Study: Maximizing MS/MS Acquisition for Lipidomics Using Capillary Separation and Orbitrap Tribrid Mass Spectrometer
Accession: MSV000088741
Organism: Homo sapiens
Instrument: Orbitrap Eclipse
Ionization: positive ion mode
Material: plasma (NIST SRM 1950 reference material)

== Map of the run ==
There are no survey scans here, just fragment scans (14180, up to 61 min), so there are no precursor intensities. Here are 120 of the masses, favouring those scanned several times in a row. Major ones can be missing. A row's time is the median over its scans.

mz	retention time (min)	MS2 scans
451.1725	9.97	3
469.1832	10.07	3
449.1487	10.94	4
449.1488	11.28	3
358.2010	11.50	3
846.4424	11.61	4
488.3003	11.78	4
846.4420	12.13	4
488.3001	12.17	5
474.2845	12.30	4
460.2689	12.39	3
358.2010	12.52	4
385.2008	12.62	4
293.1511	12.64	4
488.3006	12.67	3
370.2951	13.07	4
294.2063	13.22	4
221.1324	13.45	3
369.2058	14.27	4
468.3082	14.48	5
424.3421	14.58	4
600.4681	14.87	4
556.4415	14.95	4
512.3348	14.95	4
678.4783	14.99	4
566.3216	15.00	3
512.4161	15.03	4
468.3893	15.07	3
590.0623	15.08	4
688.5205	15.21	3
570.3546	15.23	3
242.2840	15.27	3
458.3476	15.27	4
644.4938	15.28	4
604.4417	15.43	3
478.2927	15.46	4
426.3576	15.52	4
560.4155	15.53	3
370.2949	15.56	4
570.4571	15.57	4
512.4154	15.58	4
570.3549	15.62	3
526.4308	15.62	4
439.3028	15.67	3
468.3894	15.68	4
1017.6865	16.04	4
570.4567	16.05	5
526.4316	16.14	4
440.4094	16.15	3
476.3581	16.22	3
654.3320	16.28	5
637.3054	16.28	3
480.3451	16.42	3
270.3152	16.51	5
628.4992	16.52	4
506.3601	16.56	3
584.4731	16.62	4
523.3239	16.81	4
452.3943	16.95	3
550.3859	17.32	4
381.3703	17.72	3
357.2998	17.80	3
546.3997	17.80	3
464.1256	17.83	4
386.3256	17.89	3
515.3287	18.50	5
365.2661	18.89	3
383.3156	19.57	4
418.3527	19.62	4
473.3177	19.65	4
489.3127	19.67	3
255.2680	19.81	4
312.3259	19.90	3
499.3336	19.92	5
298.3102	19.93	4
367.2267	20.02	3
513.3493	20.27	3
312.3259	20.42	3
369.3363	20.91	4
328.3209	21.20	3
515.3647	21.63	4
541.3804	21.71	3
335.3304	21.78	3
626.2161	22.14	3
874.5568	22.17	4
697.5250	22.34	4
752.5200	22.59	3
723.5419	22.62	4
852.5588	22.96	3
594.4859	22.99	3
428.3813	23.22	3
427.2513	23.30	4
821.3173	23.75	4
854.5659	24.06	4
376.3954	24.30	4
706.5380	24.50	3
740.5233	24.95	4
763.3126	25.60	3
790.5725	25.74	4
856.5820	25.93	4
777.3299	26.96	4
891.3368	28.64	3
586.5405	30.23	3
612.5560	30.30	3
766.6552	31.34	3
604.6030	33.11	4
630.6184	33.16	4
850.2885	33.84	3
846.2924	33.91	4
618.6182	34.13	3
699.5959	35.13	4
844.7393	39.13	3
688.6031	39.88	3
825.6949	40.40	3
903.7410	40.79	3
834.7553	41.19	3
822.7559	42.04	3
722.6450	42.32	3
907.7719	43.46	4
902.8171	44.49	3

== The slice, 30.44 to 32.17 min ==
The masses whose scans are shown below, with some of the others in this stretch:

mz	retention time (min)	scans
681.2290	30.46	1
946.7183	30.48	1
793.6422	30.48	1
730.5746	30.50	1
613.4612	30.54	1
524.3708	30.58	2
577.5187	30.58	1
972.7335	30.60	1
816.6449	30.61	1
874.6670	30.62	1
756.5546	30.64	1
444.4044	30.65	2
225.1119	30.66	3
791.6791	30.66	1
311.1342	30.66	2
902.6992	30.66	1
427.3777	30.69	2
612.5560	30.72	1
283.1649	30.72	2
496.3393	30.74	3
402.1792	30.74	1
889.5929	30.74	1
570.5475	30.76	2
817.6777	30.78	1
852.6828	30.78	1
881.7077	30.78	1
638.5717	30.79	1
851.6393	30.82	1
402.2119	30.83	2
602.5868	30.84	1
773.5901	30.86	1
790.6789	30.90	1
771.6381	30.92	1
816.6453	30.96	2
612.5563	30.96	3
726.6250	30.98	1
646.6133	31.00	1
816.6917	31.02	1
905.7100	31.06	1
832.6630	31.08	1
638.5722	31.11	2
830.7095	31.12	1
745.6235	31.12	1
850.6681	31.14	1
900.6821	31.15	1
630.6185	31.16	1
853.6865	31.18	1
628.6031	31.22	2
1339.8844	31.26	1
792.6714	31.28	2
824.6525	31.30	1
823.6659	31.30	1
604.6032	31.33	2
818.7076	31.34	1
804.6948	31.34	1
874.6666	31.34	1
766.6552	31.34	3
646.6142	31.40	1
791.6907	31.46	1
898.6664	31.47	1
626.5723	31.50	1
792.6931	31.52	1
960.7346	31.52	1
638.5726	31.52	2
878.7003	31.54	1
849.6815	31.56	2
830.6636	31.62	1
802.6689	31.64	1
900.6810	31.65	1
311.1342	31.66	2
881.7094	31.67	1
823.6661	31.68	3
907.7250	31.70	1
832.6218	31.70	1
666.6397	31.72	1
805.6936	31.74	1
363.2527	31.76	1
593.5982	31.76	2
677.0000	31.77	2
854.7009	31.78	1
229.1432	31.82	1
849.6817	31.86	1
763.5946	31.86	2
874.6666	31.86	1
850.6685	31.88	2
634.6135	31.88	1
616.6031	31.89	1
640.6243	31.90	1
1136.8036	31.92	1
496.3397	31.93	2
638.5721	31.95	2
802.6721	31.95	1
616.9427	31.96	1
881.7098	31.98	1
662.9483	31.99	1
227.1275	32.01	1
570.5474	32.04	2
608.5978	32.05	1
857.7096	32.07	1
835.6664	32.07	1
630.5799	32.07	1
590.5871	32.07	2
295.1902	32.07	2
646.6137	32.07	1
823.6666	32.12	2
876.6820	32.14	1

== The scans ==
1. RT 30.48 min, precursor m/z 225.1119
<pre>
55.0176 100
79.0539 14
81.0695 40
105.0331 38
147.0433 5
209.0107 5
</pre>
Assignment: Likely formula C12H16O4 ([M+H]+, ion C12H17O4+).
Chance of each structure for C12H16O4 [M+H]+: (2-prop-2-enoyloxycyclohexyl) prop-2-enoate, C=CC(=O)OC1CCCCC1OC(=O)C=C (10%); (4-prop-2-enoyloxycyclohexyl) prop-2-enoate, C=CC(=O)OC1CCC(OC(=O)C=C)CC1 (8%); (3-prop-2-enoyloxycyclohexyl) prop-2-enoate, C=CC(=O)OC1CCCC(OC(=O)C=C)C1 (3%); something else (79%)
Peaks: 147.0433 C9H7O2+; 105.0331 C7H5O+; 81.0695 C6H9+; 79.0539 C6H7+; 55.0176 C3H3O+

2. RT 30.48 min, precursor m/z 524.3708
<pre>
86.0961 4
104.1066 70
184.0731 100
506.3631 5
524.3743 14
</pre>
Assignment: Lipid: LPC 18:0 (C26H54NO7P, [M+H]+).
Peaks: 524.3743 C26H55NO7P+ (precursor); 184.0731 C5H15NO4P+; 104.1066 C5H14NO+; 86.0961 C5H12N+

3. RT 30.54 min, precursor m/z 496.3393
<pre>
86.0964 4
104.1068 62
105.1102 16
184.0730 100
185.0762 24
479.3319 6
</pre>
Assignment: Lipid: LPC 16:0 (C24H50NO7P, [M+H]+).
Peaks: 184.0730 C5H15NO4P+; 104.1068 C5H14NO+; 86.0964 C5H12N+

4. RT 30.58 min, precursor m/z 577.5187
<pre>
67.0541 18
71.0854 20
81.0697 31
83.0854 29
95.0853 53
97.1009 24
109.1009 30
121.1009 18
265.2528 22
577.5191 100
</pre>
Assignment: The ion is C37H69O4+. Likely class: Glycerolipids.
Peaks: 577.5191 C37H69O4+ (precursor); 265.2528 C18H33O+; 121.1009 C9H13+; 109.1009 C8H13+; 97.1009 C7H13+; 95.0853 C7H11+; 83.0854 C6H11+; 81.0697 C6H9+; 71.0854 C5H11+; 67.0541 C5H7+

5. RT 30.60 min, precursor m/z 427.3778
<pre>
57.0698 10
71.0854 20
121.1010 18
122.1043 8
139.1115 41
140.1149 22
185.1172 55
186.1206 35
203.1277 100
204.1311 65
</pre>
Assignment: Likely formula C26H50O4 ([M+H]+, ion C26H51O4+). Likely class: Fatty Acyls.
Chance of each structure for C26H50O4 [M+H]+: bis (2ethylhexyl) sebacate, CCCCC(CC)COC(=O)CCCCCCCCC(=O)OCC(CC)CCCC (10%); Dioctyl sebacate, CCCCCCCCOC(=O)CCCCCCCCC(=O)OCCCCCCCC (10%); bis(6-methylheptyl) decanedioate, CC(C)CCCCCOC(=O)CCCCCCCCC(=O)OCCCCCC(C)C (3%); something else (77%)
Peaks: 203.1277 C10H19O4+; 185.1172 C10H17O3+; 139.1115 C9H15O+; 121.1010 C9H13+; 71.0854 C5H11+; 57.0698 C4H9+

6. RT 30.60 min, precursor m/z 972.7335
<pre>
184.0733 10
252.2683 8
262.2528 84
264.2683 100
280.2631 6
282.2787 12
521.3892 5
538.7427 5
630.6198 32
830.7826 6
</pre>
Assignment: [M+H]+ of Hex2Cer 42:2;O2, C54H101NO13.
Peaks: 282.2787 C18H36NO+; 280.2631 C18H34NO+; 264.2683 C18H34N+; 262.2528 C18H32N+; 252.2683 C17H34N+

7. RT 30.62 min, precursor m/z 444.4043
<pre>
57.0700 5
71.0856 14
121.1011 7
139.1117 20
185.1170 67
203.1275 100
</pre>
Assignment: The ion is C26H54NO4+. Likely class: Fatty Acyls.
Peaks: 203.1275 C10H19O4+; 185.1170 C10H17O3+; 139.1117 C9H15O+; 121.1011 C9H13+; 71.0856 C5H11+; 57.0700 C4H9+

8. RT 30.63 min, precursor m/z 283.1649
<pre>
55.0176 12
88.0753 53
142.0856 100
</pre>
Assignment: Tentative composition C14H23N2O4+.
Peaks: 142.0856 C7H12NO2+; 88.0753 C4H10NO+; 55.0176 C3H3O+

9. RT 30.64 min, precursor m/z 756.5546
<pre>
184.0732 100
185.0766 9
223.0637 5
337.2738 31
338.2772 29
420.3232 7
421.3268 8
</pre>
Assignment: Fragments are those of a phosphatidylcholine. Mass fits PC 34:3, C42H78NO8P, as [M+H]+. Sum composition; the individual chains are not resolved.
Peaks: 420.3232 C22H47NO4P+; 337.2738 C21H37O3+; 184.0732 C5H15NO4P+

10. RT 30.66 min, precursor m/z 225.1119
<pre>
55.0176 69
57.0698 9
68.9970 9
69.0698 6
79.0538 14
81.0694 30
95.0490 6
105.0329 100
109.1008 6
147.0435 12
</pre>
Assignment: Likely formula C12H16O4 ([M+H]+, ion C12H17O4+).
Chance of each structure for C12H16O4 [M+H]+: (2-prop-2-enoyloxycyclohexyl) prop-2-enoate, C=CC(=O)OC1CCCCC1OC(=O)C=C (10%); (4-prop-2-enoyloxycyclohexyl) prop-2-enoate, C=CC(=O)OC1CCC(OC(=O)C=C)CC1 (8%); (3-prop-2-enoyloxycyclohexyl) prop-2-enoate, C=CC(=O)OC1CCCC(OC(=O)C=C)C1 (3%); something else (79%)
Peaks: 147.0435 C9H7O2+; 109.1008 C8H13+; 105.0329 C7H5O+; 95.0490 C6H7O+; 81.0694 C6H9+; 79.0538 C6H7+; 69.0698 C5H9+; 68.9970 C3HO2+; 57.0698 C4H9+; 55.0176 C3H3O+

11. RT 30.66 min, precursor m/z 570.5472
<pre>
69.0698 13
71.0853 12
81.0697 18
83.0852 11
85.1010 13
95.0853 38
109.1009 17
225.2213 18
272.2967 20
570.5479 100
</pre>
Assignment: Low-mass fragments fit 109.1009 C8H13+, 95.0853 C7H11+, 85.1010 C6H13+, 83.0852 C6H11+, 81.0697 C6H9+, 71.0853 C5H11+, 69.0698 C5H9+.

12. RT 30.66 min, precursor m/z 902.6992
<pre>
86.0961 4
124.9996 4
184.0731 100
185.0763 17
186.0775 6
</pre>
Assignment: Likely formula C54H96NO7P ([M+H]+, ion C54H97NO7P+).
Peaks: 184.0731 C5H15NO4P+; 124.9996 C2H6O4P+; 86.0961 C5H12N+

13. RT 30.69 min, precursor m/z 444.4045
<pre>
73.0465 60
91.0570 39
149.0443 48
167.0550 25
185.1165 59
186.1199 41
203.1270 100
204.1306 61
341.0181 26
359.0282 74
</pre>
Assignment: Likely formula C26H50O4 ([M+NH4]+, ion C26H54NO4+). Much of the strong signal is not assigned to this ion.

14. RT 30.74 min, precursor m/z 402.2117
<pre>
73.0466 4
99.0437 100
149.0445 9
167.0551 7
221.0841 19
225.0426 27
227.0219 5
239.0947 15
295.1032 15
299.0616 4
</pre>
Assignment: Likely siloxane background ion.

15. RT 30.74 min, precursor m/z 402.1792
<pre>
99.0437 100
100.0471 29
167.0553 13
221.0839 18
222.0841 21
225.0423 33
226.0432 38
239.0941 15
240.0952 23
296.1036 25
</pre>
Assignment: Low-mass fragments fit 99.0437 C5H7O2+.

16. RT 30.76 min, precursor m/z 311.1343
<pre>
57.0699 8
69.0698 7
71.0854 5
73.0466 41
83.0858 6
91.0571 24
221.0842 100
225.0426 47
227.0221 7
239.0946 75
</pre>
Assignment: Likely siloxane background ion.

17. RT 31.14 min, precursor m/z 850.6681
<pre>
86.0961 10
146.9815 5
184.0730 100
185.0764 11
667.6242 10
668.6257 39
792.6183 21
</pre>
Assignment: Likely formula C50H92NO7P ([M+H]+, ion C50H93NO7P+). Likely class: Glycerophospholipids.
Peaks: 667.6242 C45H81NO2+•; 184.0730 C5H15NO4P+; 86.0961 C5H12N+

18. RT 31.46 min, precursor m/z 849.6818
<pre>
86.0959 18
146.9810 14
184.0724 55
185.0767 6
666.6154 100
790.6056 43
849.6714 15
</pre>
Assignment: [M+Na]+ of SM 43:2;O2, C48H95N2O6P.
Peaks: 849.6714 C48H95N2NaO6P+ (precursor); 790.6056 C45H86NNaO6P+ (C3H9N lost); 146.9810 C2H5NaO4P+; 86.0959 C5H12N+

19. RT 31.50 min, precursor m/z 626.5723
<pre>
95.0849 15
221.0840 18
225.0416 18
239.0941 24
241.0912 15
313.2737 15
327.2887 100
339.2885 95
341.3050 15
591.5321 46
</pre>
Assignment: The ion is C38H76NO5+. Likely class: Glycerolipids.
Peaks: 591.5321 C38H71O4+ (H2O + NH3 lost); 341.3050 C21H41O3+; 339.2885 C21H39O3+; 327.2887 C20H39O3+; 313.2737 C19H37O3+; 95.0849 C7H11+

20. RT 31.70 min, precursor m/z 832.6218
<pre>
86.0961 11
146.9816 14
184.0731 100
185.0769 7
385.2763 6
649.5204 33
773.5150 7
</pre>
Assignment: Tentative composition C49H87NO7P+.
Peaks: 649.5204 C46H67NO+•; 184.0731 C5H15NO4P+; 86.0961 C5H12N+

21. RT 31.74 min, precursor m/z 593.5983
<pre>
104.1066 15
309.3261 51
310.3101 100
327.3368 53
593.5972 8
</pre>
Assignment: Likely CCCCCCCCCCCCCCCCCC(=O)NCCNC(=O)CCCCCCCCCCCCCCCCC or a close isomer (C38H76N2O2, [M+H]+). Likely class: Fatty Acyls.
Peaks: 593.5972 C38H77N2O2+ (precursor); 327.3368 C20H43N2O+; 310.3101 C20H40NO+; 309.3261 C20H41N2+; 104.1066 C5H14NO+

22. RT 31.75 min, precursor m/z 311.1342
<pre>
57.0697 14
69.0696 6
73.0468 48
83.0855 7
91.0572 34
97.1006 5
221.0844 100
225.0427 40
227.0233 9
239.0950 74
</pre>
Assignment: Likely siloxane background ion.

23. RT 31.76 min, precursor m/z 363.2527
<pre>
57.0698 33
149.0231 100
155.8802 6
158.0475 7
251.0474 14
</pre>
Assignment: [M+H]+ of C22H34O4; a weak lead is Diheptyl phthalate, CCCCCCCOC(=O)c1ccccc1C(=O)OCCCCCCC or something close to it. Likely class: Benzene and substituted derivatives.
Chance of each structure for C22H34O4 [M+H]+: Diheptyl phthalate, CCCCCCCOC(=O)c1ccccc1C(=O)OCCCCCCC (40%); Diisoheptyl phthalate, CC(C)CCCCOC(=O)c1ccccc1C(=O)OCCCCC(C)C (19%); 2-tetradecoxycarbonylbenzoic acid, CCCCCCCCCCCCCCOC(=O)c1ccccc1C(=O)O (5%); 2-(12-methyltridecoxycarbonyl)benzoic acid, CC(C)CCCCCCCCCCCOC(=O)c1ccccc1C(=O)O (3%); Hexyl octyl phthalate, CCCCCCCCOC(=O)c1ccccc1C(=O)OCCCCCC (3%); something else (30%)
Peaks: 149.0231 C8H5O3+; 57.0698 C4H9+

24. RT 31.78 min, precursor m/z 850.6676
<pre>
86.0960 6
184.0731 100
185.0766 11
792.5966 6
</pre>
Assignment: Likely the lipid PC O-42:5 (C50H92NO7P, [M+H]+).
Peaks: 184.0731 C5H15NO4P+; 86.0960 C5H12N+

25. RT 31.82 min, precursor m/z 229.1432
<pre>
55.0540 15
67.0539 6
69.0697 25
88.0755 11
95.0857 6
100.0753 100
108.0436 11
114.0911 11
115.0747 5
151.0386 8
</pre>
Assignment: Tentative composition C12H21O4+. Another ion of the same compound would help confirm this. Much of the strong signal is not assigned to this ion.

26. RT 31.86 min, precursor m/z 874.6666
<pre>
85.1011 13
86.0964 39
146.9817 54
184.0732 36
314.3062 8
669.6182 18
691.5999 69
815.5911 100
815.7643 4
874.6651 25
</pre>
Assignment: Precursor loses C3H9N to 815.5911. Low-mass fragments fit 86.0964 C5H12N+, 85.1011 C6H13+.

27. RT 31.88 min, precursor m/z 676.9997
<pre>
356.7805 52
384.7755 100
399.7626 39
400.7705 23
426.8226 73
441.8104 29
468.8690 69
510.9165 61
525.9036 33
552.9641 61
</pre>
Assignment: Likely inorganic or metal-containing ion.

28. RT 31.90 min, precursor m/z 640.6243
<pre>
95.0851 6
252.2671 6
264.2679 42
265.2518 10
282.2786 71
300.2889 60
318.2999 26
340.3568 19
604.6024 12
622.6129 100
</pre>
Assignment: Likely the lipid Cer 40:0;O3 (C40H81NO4, [M+H]+).
Peaks: 622.6129 C40H80NO3+ (H2O lost); 604.6024 C40H78NO2+ (2 H2O lost); 340.3568 C22H46NO+; 318.2999 C18H40NO3+; 300.2889 C18H38NO2+; 282.2786 C18H36NO+; 265.2518 C18H33O+; 264.2679 C18H34N+; 252.2671 C17H34N+; 95.0851 C7H11+

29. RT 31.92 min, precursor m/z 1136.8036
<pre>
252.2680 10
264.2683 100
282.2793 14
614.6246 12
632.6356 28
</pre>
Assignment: Tentative composition C60H114NO18+. This scan alone may not settle the call.
Chance of each structure for C60H113NO18 [M+H]+: CCCCCCCCCCCCCC=CC(O)C(COC1OC(CO)C(OC2OC(CO)C(OC3OC(CO)C(O)C(O)C3O)C(O)C2O)C(O)C1O)NC(=O)CCCCCCCCCCCCCCCCCCCCCCC (24%); CCCCCCCCCCCCCC=CC(O)C(COC1OC(CO)C(O)C(OC2OC(CO)C(O)C(O)C2O)C1OC1OC(CO)C(O)C(O)C1O)NC(=O)CCCCCCCCCCCCCCCCCCCCCCC (6%); iGb3Cer d18:1/24:0, CCCCCCCCCCCCCC=CC(O)C(COC1OC(CO)C(OC2OC(CO)C(O)C(OC3OC(CO)C(O)C(O)C3O)C2O)C(O)C1O)NC(=O)CCCCCCCCCCCCCCCCCCCCCCC (3%); something else (67%)
Peaks: 282.2793 C18H36NO+; 264.2683 C18H34N+; 252.2680 C17H34N+

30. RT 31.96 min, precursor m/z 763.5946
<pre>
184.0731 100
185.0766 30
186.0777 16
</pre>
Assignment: Tentative composition C41H84N2O8P+.
Peaks: 184.0731 C5H15NO4P+

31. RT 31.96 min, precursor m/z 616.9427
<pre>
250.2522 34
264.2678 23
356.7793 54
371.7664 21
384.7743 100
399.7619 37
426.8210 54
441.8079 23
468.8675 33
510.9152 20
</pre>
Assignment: Likely inorganic or metal-containing ion.

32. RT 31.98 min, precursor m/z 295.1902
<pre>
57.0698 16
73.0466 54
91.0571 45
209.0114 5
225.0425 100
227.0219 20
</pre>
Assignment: Likely siloxane background ion.

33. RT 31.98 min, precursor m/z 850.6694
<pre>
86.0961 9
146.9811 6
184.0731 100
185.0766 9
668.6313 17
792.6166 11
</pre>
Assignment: Likely formula C50H92NO7P ([M+H]+, ion C50H93NO7P+). Likely class: Glycerophospholipids.
Peaks: 668.6313 C45H82NO2+; 184.0731 C5H15NO4P+; 86.0961 C5H12N+

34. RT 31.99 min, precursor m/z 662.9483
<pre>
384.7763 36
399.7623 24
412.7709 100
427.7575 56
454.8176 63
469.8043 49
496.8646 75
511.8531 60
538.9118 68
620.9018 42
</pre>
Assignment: Likely inorganic or metal-containing ion.

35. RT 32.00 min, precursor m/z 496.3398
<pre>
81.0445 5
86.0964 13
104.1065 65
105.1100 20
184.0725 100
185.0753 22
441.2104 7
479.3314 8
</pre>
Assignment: lysophosphatidylcholine; LPC 16:0; C24H50NO7P; [M+H]+.
Peaks: 184.0725 C5H15NO4P+; 104.1065 C5H14NO+; 86.0964 C5H12N+

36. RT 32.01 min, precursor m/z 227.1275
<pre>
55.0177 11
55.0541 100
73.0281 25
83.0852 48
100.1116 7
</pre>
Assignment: Likely formula C12H18O4 ([M+H]+, ion C12H19O4+).
Chance of each structure for C12H18O4 [M+H]+: 1,6-Bis(acryloyloxy)hexane, C=CC(=O)OCCCCCCOC(=O)C=C (48%); (3-methyl-5-prop-2-enoyloxypentyl) prop-2-enoate, C=CC(=O)OCCC(C)CCOC(=O)C=C (7%); 2-prop-2-enoyloxyhexyl prop-2-enoate, C=CC(=O)OCC(CCCC)OC(=O)C=C (4%); 5-prop-2-enoyloxyhexyl prop-2-enoate, C=CC(=O)OCCCCC(C)OC(=O)C=C (4%); something else (37%)
Peaks: 83.0852 C6H11+; 73.0281 C3H5O2+; 55.0541 C4H7+; 55.0177 C3H3O+

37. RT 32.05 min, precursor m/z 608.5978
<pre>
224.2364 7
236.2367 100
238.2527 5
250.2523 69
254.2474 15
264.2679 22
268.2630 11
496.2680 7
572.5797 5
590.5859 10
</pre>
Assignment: Tentatively the lipid Cer 39:1;O2 (C39H77NO3, [M+H]+).
Peaks: 590.5859 C39H76NO2+ (H2O lost); 268.2630 C17H34NO+; 264.2679 C18H34N+; 254.2474 C16H32NO+; 250.2523 C17H32N+; 238.2527 C16H32N+; 236.2367 C16H30N+; 224.2364 C15H30N+

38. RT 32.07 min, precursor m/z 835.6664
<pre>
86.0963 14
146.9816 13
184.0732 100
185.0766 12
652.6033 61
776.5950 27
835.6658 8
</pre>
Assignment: The ion is C47H93N2NaO6P+. Likely class: Sphingolipids.
Peaks: 835.6658 C47H93N2NaO6P+ (precursor); 146.9816 C2H5NaO4P+; 86.0963 C5H12N+

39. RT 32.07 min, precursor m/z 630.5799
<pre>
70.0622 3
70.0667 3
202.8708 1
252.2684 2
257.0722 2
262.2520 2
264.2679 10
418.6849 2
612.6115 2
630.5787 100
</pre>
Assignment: Appears at about the same time as scan 37, and together they fit one molecule, C39H77NO3, as [M+H]+ there and [M+Na]+ here. So this ion is probably C39H77NNaO3+.

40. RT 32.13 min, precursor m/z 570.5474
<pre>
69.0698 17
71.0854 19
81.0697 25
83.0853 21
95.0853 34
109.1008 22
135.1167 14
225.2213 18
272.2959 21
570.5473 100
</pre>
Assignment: Low-mass fragments fit 135.1167 C10H15+, 109.1008 C8H13+, 95.0853 C7H11+, 83.0853 C6H11+, 81.0697 C6H9+, 71.0854 C5H11+, 69.0698 C5H9+.

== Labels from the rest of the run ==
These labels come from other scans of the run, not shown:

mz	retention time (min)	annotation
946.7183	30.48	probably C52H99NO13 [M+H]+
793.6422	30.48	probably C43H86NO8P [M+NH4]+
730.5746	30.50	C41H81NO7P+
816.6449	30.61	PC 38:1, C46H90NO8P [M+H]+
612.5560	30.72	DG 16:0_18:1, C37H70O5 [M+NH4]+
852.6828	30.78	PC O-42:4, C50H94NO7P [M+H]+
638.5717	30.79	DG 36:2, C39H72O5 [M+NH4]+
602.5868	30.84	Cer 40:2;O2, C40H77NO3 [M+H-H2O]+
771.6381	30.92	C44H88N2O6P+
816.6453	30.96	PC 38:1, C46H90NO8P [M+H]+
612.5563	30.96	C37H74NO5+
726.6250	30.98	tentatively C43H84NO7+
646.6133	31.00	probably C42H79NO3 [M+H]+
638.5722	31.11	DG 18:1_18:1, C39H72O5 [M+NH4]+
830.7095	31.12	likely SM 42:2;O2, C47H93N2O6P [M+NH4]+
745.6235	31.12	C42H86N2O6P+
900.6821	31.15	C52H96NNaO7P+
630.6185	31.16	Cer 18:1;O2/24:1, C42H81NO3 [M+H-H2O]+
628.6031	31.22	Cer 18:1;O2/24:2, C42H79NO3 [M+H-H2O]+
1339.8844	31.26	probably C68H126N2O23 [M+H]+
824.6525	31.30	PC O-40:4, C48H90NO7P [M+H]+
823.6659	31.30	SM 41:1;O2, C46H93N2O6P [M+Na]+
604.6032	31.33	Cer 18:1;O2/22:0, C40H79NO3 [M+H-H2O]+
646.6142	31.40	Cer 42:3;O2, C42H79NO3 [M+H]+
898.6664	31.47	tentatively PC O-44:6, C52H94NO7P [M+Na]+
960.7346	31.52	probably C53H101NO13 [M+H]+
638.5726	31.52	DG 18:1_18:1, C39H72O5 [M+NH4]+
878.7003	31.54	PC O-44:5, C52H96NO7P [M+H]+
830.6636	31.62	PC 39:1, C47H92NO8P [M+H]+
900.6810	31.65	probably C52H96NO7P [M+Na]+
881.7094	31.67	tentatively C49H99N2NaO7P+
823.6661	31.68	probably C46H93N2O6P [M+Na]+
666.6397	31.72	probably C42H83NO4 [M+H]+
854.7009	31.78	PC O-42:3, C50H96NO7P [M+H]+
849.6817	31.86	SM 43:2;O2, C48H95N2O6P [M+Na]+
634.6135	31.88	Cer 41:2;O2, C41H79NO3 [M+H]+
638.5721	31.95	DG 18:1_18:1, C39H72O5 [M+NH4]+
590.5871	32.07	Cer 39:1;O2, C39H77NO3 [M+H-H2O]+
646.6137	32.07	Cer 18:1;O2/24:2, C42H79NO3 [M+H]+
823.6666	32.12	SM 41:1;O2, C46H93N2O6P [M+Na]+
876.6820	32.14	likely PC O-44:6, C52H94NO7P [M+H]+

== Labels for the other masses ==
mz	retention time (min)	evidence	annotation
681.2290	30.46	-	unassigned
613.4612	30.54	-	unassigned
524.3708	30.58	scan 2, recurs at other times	LPC 18:0, C26H54NO7P [M+H]+ (perhaps background, or a peak's tail)
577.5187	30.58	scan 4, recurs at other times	C37H69O4+ (perhaps background, or a peak's tail)
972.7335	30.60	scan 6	Hex2Cer 42:2;O2, C54H101NO13 [M+H]+
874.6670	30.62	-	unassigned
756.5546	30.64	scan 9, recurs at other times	PC 34:3, C42H78NO8P [M+H]+ (perhaps background, or a peak's tail)
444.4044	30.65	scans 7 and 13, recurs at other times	probably C26H50O4 [M+NH4]+ (the spectrum may be mixed) (perhaps background, or a peak's tail)
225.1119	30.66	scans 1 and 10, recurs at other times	probably C12H16O4 [M+H]+ (perhaps background, or a peak's tail)
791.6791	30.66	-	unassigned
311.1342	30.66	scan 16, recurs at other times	probably a siloxane background ion (perhaps background, or a peak's tail)
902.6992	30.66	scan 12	probably C54H96NO7P [M+H]+
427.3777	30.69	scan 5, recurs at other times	probably C26H50O4 [M+H]+ (perhaps background, or a peak's tail)
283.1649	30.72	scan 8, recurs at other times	tentatively C14H23N2O4+ (perhaps background, or a peak's tail)
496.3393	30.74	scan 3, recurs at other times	LPC 16:0, C24H50NO7P [M+H]+ (perhaps background, or a peak's tail)
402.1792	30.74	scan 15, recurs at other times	unassigned (perhaps background, or a peak's tail)
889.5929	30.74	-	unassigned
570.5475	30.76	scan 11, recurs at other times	unassigned (perhaps background, or a peak's tail)
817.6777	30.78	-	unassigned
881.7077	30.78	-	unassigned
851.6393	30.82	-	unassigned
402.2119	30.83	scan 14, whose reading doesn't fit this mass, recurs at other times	unassigned (perhaps background, or a peak's tail)
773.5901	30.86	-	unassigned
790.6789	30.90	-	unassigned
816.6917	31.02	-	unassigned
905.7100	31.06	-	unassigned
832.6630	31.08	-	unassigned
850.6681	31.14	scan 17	probably C50H92NO7P [M+H]+
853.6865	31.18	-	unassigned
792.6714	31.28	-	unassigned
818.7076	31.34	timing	probably [M+NH4]+ of the molecule that gives 823.6659 (SM 41:1;O2)
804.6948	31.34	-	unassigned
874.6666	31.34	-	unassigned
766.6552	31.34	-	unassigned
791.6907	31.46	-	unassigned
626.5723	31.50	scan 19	C38H76NO5+
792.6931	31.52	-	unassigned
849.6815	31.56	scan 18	SM 43:2;O2, C48H95N2O6P [M+Na]+
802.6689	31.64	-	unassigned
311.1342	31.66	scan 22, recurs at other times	probably a siloxane background ion (perhaps background, or a peak's tail)
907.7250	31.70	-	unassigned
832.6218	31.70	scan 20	tentatively C49H87NO7P+
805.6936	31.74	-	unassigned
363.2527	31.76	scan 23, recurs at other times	tentatively Diheptyl phthalate or an isomer, C22H34O4 [M+H]+, usually a lab contaminant (perhaps background, or a peak's tail)
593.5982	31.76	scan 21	likely CCCCCCCCCCCCCCCCCC(=O)NCCNC(=O)CCCCCCCCCCCCCCCCC or an isomer, C38H76N2O2 [M+H]+, usually a lab contaminant
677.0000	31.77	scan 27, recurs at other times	probably an inorganic or metal-containing ion (perhaps background, or a peak's tail)
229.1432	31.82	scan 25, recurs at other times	tentatively C12H21O4+ (the spectrum may be mixed) (perhaps background, or a peak's tail)
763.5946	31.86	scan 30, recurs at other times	tentatively C41H84N2O8P+ (perhaps background, or a peak's tail)
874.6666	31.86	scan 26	unassigned
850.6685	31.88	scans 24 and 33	likely PC O-42:5, C50H92NO7P [M+H]+
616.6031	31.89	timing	probably [M+H-H2O]+ of the molecule that gives 634.6135 (Cer 41:2;O2)
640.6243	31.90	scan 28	likely Cer 40:0;O3, C40H81NO4 [M+H]+
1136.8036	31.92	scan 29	tentatively C60H114NO18+
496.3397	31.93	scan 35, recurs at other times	LPC 16:0, C24H50NO7P [M+H]+ (perhaps background, or a peak's tail)
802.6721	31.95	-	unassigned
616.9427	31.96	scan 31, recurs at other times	probably an inorganic or metal-containing ion (perhaps background, or a peak's tail)
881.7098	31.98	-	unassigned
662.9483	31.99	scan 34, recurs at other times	probably an inorganic or metal-containing ion (perhaps background, or a peak's tail)
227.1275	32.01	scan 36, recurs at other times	probably C12H18O4 [M+H]+ (perhaps background, or a peak's tail)
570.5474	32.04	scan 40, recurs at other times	unassigned (perhaps background, or a peak's tail)
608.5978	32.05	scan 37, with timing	probably [M+H]+ of the molecule that gives 590.5871 (Cer 39:1;O2)
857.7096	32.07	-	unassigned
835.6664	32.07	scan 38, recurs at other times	C47H93N2NaO6P+ (perhaps background, or a peak's tail)
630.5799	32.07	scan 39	probably C39H77NNaO3+
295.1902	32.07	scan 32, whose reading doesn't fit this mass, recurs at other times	unassigned (perhaps background, or a peak's tail)

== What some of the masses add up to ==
- At 31.30 min, 2 masses probably come from one molecule, SM 41:1;O2 (C46H93N2O6P): 823.6659 [M+Na]+ and 818.7076 [M+NH4]+.
- At 31.88 min, 2 masses probably come from one molecule, Cer 41:2;O2 (C41H79NO3): 634.6135 [M+H]+ and 616.6031 [M+H-H2O]+.
- At 32.07 min, 2 masses probably come from one molecule, Cer 39:1;O2 (C39H77NO3): 590.5871 [M+H-H2O]+ and 608.5978 [M+H]+.